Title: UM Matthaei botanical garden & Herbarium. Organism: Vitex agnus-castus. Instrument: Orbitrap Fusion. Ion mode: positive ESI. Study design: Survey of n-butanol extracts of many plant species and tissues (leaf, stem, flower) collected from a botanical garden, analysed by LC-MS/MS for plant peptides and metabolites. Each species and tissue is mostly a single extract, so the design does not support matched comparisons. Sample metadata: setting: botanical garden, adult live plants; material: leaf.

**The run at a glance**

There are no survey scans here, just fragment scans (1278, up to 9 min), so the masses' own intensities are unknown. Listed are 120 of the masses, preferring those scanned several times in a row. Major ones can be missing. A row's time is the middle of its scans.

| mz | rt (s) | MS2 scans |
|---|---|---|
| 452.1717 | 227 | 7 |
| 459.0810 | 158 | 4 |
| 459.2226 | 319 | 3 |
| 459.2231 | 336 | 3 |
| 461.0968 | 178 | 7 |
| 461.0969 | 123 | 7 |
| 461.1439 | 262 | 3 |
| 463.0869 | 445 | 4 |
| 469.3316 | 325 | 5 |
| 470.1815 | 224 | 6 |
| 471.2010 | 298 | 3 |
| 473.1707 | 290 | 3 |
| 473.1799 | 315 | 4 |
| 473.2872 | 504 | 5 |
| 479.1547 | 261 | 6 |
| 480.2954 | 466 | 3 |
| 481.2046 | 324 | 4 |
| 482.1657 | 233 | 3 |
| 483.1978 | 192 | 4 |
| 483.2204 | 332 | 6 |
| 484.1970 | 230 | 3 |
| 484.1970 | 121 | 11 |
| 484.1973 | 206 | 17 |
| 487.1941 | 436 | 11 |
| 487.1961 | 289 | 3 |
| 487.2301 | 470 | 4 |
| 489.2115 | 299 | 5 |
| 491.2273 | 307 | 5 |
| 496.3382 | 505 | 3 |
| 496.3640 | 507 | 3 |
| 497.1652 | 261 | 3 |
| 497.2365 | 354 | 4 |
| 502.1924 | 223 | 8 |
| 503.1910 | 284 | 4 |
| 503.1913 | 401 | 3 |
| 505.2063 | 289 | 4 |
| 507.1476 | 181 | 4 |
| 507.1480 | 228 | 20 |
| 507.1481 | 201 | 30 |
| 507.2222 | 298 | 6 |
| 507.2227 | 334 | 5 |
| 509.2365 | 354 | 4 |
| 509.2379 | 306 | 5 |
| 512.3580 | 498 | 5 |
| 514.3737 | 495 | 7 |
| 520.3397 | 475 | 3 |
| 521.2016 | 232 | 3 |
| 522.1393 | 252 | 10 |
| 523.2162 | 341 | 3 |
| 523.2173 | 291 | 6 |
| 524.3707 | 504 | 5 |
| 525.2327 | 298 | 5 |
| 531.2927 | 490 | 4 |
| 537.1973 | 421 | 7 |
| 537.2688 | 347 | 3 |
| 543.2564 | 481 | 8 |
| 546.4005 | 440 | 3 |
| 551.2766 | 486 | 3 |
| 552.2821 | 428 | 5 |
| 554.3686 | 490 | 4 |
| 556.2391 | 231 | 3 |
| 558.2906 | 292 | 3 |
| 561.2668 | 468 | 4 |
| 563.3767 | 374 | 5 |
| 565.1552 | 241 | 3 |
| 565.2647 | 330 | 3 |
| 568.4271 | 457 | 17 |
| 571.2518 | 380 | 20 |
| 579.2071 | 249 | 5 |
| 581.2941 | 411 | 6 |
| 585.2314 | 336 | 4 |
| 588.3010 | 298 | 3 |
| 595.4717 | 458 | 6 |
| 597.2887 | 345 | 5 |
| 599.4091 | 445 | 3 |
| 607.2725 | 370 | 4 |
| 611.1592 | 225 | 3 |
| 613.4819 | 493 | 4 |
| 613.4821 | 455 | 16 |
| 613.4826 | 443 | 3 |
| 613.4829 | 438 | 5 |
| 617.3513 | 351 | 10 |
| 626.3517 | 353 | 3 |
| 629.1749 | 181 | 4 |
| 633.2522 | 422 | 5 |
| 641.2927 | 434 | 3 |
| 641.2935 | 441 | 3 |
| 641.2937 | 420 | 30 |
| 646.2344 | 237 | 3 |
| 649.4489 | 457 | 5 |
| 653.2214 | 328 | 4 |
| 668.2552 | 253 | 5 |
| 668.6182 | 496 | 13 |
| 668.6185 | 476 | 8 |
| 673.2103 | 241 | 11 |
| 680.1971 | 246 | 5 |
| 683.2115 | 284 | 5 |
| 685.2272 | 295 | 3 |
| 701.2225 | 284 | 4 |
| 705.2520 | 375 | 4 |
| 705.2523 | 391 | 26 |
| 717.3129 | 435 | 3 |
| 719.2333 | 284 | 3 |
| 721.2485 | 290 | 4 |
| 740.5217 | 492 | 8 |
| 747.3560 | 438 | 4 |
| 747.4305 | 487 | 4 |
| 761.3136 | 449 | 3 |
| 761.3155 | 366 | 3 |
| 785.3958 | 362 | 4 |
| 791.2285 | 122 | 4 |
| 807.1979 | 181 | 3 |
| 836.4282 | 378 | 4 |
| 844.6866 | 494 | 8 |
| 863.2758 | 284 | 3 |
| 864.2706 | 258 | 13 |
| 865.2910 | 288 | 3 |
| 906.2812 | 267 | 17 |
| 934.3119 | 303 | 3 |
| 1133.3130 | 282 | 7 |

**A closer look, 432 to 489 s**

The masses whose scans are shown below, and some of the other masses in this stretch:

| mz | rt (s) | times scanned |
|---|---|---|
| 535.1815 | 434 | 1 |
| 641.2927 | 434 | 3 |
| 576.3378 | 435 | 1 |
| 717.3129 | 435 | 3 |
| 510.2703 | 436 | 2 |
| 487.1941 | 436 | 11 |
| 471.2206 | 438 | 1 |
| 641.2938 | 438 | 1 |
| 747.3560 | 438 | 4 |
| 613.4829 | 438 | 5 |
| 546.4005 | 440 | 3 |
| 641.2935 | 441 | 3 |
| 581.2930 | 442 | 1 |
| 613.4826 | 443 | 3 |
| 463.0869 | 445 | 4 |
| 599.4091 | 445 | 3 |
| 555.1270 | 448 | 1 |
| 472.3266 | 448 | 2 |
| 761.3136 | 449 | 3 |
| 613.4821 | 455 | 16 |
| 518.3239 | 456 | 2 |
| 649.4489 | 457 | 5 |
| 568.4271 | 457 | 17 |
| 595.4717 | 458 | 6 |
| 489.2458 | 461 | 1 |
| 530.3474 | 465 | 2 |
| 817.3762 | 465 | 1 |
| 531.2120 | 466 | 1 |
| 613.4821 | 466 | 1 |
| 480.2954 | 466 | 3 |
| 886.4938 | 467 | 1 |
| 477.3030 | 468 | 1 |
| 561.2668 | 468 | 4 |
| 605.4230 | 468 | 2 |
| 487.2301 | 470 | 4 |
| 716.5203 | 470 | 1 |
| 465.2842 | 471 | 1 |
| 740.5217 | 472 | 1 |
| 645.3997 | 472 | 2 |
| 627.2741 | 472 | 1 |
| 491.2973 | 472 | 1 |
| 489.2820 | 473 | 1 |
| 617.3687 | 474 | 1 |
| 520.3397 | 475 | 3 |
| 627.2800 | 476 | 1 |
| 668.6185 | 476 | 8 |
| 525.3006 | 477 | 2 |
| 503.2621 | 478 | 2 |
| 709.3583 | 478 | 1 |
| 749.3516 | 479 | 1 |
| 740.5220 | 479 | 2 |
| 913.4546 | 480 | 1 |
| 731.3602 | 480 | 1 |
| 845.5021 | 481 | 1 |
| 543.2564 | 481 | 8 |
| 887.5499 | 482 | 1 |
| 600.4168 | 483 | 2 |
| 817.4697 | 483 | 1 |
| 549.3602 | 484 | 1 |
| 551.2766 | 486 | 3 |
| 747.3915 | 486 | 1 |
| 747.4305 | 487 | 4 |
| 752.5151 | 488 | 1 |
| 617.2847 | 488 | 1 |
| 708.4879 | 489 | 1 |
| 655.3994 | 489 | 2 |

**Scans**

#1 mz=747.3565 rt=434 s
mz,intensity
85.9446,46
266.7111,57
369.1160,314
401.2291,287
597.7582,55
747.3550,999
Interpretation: Tentative formulas, best first: C37H56NaO14+, score 0.12; C34H60KO15+, score 0.08.

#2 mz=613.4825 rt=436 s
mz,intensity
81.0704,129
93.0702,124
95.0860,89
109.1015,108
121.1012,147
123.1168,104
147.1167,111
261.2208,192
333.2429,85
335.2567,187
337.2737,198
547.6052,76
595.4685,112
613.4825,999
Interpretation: Ion C39H65O5+, likely [M+H]+ of C39H64O5; structure open. Class: Glycerolipids.
Assigned peaks:
613.4825: precursor
337.2737: C21H37O3+
335.2567: C21H35O3+
333.2429: C21H33O3+
261.2208: C18H29O+
147.1167: C11H15+
123.1168: C9H15+
121.1012: C9H13+
109.1015: C8H13+
95.0860: C7H11+
93.0702: C7H9+
81.0704: C6H9+

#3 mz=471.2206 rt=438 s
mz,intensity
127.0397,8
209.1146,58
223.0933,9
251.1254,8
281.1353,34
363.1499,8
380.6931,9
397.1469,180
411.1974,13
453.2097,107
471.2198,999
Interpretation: Ion formula probably C21H36NaO10+.
Assigned peaks:
471.2198: precursor
453.2097: C21H34NaO9+
411.1974: C19H32NaO8+
397.1469: C17H26NaO9+
281.1353: C13H22NaO5+
251.1254: C12H20NaO4+
223.0933: C10H16NaO4+
209.1146: C10H18NaO3+
127.0397: C6H7O3+
Ranked candidates for C21H36O10 [M+Na]+:
CC(C)(O)C1CCC(O)(COC2OC(CO)C(O)C(O)C2O)C2CC(=O)C(C)(O)C2C1, p=0.18
not listed, p=0.82

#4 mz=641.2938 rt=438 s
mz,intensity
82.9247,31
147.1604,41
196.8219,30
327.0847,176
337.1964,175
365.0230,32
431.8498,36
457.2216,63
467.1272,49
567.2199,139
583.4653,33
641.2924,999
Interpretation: Ion C33H46NaO11+, likely [M+Na]+ of C33H46O11; structure open.
Assigned peaks:
641.2924: precursor
567.2199: C29H36NaO10+
337.1964: C26H25+
327.0847: C16H16NaO6+

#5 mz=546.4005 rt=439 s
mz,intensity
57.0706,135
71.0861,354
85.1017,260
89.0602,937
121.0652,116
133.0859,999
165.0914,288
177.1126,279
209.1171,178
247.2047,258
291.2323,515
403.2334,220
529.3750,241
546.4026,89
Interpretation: Tentatively CCCCCCCCCc1ccc(OCCOCCOCCOCCOCCOCCOCCO)cc1 or a related isomer (C29H52O8, [M+NH4]+). Class: Benzene and substituted derivatives.
Assigned peaks:
546.4026: precursor
529.3750: C29H53O8+
403.2334: C20H35O8+
291.2323: C19H31O2+
247.2047: C17H27O+
209.1171: C12H17O3+
165.0914: C10H13O2+
121.0652: C8H9O+
85.1017: C6H13+
71.0861: C5H11+
57.0706: C4H9+
Ranked candidates for C29H52O8 [M+NH4]+:
CCCCCCCCCc1ccc(OCCOCCOCCOCCOCCOCCOCCO)cc1, p=0.22
CCCCCCC(C)(C)c1ccc(OCCOCCOCCOCCOCCOCCOCCO)cc1, p=0.18
not listed, p=0.60

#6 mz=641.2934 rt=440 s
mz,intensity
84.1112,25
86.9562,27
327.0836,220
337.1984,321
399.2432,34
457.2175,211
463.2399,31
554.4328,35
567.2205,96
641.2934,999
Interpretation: Ion C33H46NaO11+, likely [M+Na]+ of C33H46O11; structure open.
Assigned peaks:
641.2934: precursor
567.2205: C29H36NaO10+
337.1984: C17H30NaO5+
327.0836: C16H16NaO6+

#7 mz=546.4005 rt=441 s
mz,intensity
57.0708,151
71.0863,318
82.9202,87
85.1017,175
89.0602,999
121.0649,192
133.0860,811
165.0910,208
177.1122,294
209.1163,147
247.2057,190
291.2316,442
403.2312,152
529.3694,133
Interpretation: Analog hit: Nonoxynol-9 | CCCCCCCCCc1ccc(OCCOCCOCCOCCOCCOCCOCCOCCOCCO)cc1 | [M+NH4]+ | delta -88.0524 | -C4H8O2. (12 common, 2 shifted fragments) Ion C29H56NO8+, neutral C29H52O8. Treat the relationship as a lead only.
Assigned peaks:
403.2312: C20H35O8+
291.2316: C19H31O2+
247.2057: C17H27O+
165.0910: C10H13O2+
121.0649: C8H9O+
85.1017: C6H13+
71.0863: C5H11+
57.0708: C4H9+

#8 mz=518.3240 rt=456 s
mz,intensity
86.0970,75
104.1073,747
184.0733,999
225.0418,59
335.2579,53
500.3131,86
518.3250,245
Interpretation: Fragments are those of a lysophosphatidylcholine. Mass fits LPC 18:3, C26H48NO7P, as [M+H]+.
Assigned peaks:
518.3250: precursor
500.3131: C26H47NO6P+
335.2579: C21H35O3+
184.0733: C5H15NO4P+
104.1073: C5H14NO+
86.0970: C5H12N+

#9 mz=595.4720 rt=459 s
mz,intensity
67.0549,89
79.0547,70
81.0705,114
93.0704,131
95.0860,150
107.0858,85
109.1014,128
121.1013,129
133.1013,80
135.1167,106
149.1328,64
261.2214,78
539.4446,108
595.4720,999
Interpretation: Composition C39H63O4+; not identified further. Class: Glycerolipids.
Assigned peaks:
595.4720: precursor
539.4446: C36H59O3+
261.2214: C18H29O+
149.1328: C11H17+
135.1167: C10H15+
133.1013: C10H13+
121.1013: C9H13+
109.1014: C8H13+
107.0858: C8H11+
95.0860: C7H11+
93.0704: C7H9+
81.0705: C6H9+
79.0547: C6H7+
67.0549: C5H7+

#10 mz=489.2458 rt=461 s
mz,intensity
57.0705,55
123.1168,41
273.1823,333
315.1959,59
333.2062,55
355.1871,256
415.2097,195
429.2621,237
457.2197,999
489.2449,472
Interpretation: Ion formula probably C25H38NaO8+.
Assigned peaks:
489.2449: precursor
457.2197: C24H34NaO7+
415.2097: C22H32NaO6+
355.1871: C20H28NaO4+
333.2062: C20H29O4+
315.1959: C20H27O3+
273.1823: C16H26NaO2+
123.1168: C9H15+
57.0705: C4H9+

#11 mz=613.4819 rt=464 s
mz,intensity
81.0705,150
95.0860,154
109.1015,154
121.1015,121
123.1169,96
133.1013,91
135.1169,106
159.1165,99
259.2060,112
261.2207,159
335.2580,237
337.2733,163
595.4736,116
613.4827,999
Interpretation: Composition C39H65O5+; not identified further.
Assigned peaks:
613.4827: precursor
595.4736: C39H63O4+
337.2733: C21H37O3+
335.2580: C21H35O3+
261.2207: C18H29O+
259.2060: C18H27O+
159.1165: C12H15+
135.1169: C10H15+
133.1013: C10H13+
123.1169: C9H15+
121.1015: C9H13+
109.1015: C8H13+
95.0860: C7H11+
81.0705: C6H9+

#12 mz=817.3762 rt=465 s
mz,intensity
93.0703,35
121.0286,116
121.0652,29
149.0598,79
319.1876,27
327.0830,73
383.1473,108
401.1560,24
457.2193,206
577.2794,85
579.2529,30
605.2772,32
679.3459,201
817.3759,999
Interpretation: Small ions: 121.0652 C8H9O+, 93.0703 C7H9+.

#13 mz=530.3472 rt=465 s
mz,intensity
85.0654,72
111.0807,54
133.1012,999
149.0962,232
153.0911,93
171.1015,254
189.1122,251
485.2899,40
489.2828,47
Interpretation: Ion C31H48NO6+, likely [M+NH4]+ of C31H44O6; structure open. Class: Benzene and substituted derivatives.
Assigned peaks:
485.2899: C29H41O6+
189.1122: C9H17O4+
171.1015: C9H15O3+
153.0911: C9H13O2+
149.0962: C10H13O+
133.1012: C10H13+
111.0807: C7H11O+
85.0654: C5H9O+

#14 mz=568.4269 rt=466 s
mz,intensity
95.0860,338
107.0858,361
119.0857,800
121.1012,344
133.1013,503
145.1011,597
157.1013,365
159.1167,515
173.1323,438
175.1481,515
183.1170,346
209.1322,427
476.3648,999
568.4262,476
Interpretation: Small ions: 173.1323 C13H17+, 159.1167 C12H15+, 157.1013 C12H13+, 145.1011 C11H13+, 133.1013 C10H13+, 121.1012 C9H13+, 119.0857 C9H11+, 107.0858 C8H11+, 95.0860 C7H11+. Tentative formulas, best first: C38H54N3O+, score 0.10.

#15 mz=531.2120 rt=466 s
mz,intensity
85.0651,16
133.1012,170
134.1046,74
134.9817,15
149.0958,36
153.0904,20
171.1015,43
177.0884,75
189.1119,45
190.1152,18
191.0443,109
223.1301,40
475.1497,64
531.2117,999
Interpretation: Mass differences fit C4H8 to 475.1497. Small ions: 133.1012 C10H13+, 85.0651 C5H9O+.

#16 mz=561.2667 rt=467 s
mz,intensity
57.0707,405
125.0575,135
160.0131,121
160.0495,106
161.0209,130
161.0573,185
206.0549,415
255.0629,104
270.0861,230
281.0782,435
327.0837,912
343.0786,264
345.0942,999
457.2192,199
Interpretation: Small ions: 57.0707 C4H9+. Tentative formulas, best first: C28H42NaO10+, score 0.25.

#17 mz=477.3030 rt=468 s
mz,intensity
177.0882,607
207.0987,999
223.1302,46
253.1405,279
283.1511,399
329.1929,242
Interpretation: No confident match or formula.

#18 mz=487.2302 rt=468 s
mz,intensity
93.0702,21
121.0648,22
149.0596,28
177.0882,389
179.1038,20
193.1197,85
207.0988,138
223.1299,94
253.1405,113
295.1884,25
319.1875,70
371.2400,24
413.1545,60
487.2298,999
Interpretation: Ion formula probably C25H36NaO8+. This scan alone may not settle the call.
Assigned peaks:
487.2298: precursor
319.1875: C17H28NaO4+
295.1884: C15H28NaO4+
253.1405: C12H22NaO4+
223.1299: C11H20NaO3+
207.0988: C10H16NaO3+
193.1197: C10H18NaO2+
179.1038: C9H16NaO2+
177.0882: C9H14NaO2+
149.0596: C9H9O2+
121.0648: C8H9O+
93.0702: C7H9+

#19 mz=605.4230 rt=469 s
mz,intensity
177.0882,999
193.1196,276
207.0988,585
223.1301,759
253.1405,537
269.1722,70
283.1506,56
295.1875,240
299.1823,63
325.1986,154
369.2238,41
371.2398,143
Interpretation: Tentative formulas, best first: C30H62NaO10+, score 0.11.

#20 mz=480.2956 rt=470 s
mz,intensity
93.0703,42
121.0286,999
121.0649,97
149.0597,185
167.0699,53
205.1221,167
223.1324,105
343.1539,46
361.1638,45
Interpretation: Ion formula probably C26H42NO7+.
Assigned peaks:
223.1324: C13H19O3+
205.1221: C13H17O2+
167.0699: C9H11O3+
149.0597: C9H9O2+
121.0649: C8H9O+
121.0286: C7H5O2+
93.0703: C7H9+

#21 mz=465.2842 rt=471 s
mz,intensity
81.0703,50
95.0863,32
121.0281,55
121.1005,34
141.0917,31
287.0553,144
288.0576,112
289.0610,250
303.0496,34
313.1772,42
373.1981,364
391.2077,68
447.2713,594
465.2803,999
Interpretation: Small ions: 141.0917 C8H13O2+, 121.1005 C9H13+, 95.0863 C7H11+, 81.0703 C6H9+.

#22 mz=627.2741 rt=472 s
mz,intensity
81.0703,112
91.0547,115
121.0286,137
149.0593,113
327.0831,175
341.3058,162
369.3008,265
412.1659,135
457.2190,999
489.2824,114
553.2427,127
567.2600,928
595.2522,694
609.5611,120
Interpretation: Small ions: 91.0547 C7H7+, 81.0703 C6H9+.

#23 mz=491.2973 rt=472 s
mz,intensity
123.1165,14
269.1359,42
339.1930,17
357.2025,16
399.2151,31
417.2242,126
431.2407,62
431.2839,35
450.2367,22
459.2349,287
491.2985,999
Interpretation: Ion formula probably C26H44NaO7+.

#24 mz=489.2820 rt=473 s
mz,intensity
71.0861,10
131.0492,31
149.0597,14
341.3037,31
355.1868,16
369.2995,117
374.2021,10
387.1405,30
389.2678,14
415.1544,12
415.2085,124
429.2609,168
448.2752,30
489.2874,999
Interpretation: Mass differences fit C2H4O2 to 429.2609. Small ions: 71.0861 C5H11+. Tentative formulas, best first: C26H42NaO7+, score 0.13.

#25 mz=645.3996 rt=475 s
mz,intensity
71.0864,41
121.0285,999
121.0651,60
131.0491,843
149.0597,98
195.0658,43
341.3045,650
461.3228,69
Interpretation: Tentative formulas, best first: C37H57O9+, score 0.74. If right, neutral C37H56O9, [M+H]+. If C37H57O9+: assigned ions: 341.3045 C21H41O3+, 195.0658 C10H11O4+, 149.0597 C9H9O2+, 131.0491 C9H7O+, 121.0651 C8H9O+, 121.0285 C7H5O2+, 71.0864 C5H11+.

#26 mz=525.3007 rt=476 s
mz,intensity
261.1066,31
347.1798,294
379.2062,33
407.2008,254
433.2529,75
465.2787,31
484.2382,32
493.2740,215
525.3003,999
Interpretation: Mass differences fit CH4O to 493.2740, C2H4O2 to 465.2787. Tentative formulas, best first: C35H41O4+, score 0.55; C27H45N2O6S+, score 0.14. If C35H41O4+: assigned ions: 493.2740 C34H37O3+, 465.2787 C33H37O2+, 433.2529 C32H33O+, 407.2008 C29H27O2+, 379.2062 C28H27O+, 347.1798 C27H23+.

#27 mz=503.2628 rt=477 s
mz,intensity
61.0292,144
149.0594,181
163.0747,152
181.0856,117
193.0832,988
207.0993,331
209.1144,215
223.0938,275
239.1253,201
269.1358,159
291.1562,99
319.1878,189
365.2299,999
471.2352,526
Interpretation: Mass differences fit CH4O to 471.2352. Small ions: 61.0292 C2H5O2+. Tentative formulas, best first: C26H40NaO8+, score 0.12.

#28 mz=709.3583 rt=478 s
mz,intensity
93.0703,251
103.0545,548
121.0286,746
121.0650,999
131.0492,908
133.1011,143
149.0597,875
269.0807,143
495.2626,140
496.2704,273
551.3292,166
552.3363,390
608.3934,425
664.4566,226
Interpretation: Small ions: 133.1011 C10H13+, 121.0650 C8H9O+, 103.0545 C8H7+, 93.0703 C7H9+.

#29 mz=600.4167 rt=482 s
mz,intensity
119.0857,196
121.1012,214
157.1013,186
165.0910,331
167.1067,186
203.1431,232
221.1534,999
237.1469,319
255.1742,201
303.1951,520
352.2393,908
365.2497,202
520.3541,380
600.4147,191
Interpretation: Small ions: 157.1013 C12H13+, 121.1012 C9H13+, 119.0857 C9H11+.

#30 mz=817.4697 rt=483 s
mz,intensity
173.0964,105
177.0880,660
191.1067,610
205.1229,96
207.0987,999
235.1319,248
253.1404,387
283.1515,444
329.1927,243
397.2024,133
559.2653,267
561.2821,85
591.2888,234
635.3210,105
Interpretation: Unassigned.

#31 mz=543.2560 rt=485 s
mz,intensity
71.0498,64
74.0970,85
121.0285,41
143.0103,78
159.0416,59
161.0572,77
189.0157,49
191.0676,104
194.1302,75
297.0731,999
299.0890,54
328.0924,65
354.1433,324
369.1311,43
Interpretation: Ion formula probably C28H40NaO9+.
Assigned peaks:
369.1311: C19H22NaO6+
354.1433: C19H23NaO5+•
299.0890: C15H16NaO5+
297.0731: C15H14NaO5+
191.0676: C9H12NaO3+
189.0157: C8H6NaO4+
161.0572: C8H10NaO2+
159.0416: C8H8NaO2+
143.0103: C7H4NaO2+
121.0285: C7H5O2+
71.0498: C4H7O+

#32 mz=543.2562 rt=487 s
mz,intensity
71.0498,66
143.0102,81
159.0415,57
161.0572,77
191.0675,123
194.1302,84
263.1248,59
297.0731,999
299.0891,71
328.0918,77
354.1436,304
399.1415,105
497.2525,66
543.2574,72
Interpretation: Ion formula probably C28H40NaO9+.
Assigned peaks:
543.2574: precursor
497.2525: C27H38NaO7+
399.1415: C20H24NaO7+
354.1436: C19H23NaO5+•
299.0891: C15H16NaO5+
297.0731: C15H14NaO5+
263.1248: C13H20NaO4+
191.0675: C9H12NaO3+
161.0572: C8H10NaO2+
159.0415: C8H8NaO2+
143.0102: C7H4NaO2+
71.0498: C4H7O+

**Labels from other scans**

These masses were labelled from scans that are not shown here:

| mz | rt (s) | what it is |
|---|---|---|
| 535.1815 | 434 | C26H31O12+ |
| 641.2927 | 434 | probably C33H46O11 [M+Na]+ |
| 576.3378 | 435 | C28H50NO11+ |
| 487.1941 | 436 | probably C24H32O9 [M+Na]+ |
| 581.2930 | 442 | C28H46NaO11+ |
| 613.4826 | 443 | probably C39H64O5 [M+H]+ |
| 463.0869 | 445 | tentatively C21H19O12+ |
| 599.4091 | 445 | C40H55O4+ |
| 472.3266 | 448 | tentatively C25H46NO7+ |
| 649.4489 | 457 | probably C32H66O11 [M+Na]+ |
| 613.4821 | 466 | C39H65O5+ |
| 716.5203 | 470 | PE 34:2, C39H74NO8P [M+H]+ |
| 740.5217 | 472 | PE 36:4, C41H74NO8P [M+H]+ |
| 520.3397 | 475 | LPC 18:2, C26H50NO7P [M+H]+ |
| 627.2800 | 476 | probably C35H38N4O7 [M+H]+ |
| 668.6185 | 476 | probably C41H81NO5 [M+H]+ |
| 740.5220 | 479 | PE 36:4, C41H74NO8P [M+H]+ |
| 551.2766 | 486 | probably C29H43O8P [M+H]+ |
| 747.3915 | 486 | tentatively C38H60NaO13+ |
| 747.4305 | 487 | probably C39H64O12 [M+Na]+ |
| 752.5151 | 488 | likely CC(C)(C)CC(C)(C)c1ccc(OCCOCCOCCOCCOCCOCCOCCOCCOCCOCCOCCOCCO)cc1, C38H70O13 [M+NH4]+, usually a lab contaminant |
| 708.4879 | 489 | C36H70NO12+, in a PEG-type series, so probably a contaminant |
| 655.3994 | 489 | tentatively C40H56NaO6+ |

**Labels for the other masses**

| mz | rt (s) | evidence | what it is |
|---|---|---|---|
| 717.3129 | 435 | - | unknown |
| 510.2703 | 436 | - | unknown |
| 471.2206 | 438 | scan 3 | tentatively C21H36NaO10+ |
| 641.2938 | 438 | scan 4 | probably C33H46O11 [M+Na]+ |
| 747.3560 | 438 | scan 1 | unknown |
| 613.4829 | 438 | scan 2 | probably C39H64O5 [M+H]+ |
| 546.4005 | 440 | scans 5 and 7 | tentatively CCCCCCCCCc1ccc(OCCOCCOCCOCCOCCOCCOCCO)cc1 or an isomer, C29H52O8 [M+NH4]+, usually a lab contaminant |
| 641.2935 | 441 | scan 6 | probably C33H46O11 [M+Na]+ |
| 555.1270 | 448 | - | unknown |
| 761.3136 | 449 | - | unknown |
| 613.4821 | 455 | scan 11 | C39H65O5+ |
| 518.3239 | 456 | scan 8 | LPC 18:3, C26H48NO7P [M+H]+ |
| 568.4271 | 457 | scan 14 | unknown |
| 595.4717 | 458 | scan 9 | C39H63O4+ |
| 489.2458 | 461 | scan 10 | tentatively C25H38NaO8+ |
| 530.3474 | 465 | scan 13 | probably C31H44O6 [M+NH4]+ |
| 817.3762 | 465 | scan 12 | unknown |
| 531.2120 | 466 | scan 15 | unknown |
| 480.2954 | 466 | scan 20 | tentatively C26H42NO7+ |
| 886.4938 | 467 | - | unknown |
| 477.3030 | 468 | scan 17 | unknown |
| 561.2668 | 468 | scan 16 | unknown |
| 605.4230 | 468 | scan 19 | unknown |
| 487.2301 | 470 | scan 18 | tentatively C25H36NaO8+ |
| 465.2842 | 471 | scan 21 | unknown |
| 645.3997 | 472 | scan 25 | unknown |
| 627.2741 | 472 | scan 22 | unknown |
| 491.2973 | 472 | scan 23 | tentatively C26H44NaO7+ |
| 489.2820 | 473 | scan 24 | unknown |
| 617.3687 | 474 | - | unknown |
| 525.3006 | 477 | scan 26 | unknown |
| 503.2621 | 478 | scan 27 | unknown |
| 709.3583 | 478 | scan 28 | unknown |
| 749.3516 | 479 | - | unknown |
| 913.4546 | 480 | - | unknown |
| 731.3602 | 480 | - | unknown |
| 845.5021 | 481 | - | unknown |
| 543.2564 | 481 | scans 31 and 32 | tentatively C28H40NaO9+ |
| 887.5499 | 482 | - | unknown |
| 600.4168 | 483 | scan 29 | unknown |
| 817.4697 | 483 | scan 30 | unknown |
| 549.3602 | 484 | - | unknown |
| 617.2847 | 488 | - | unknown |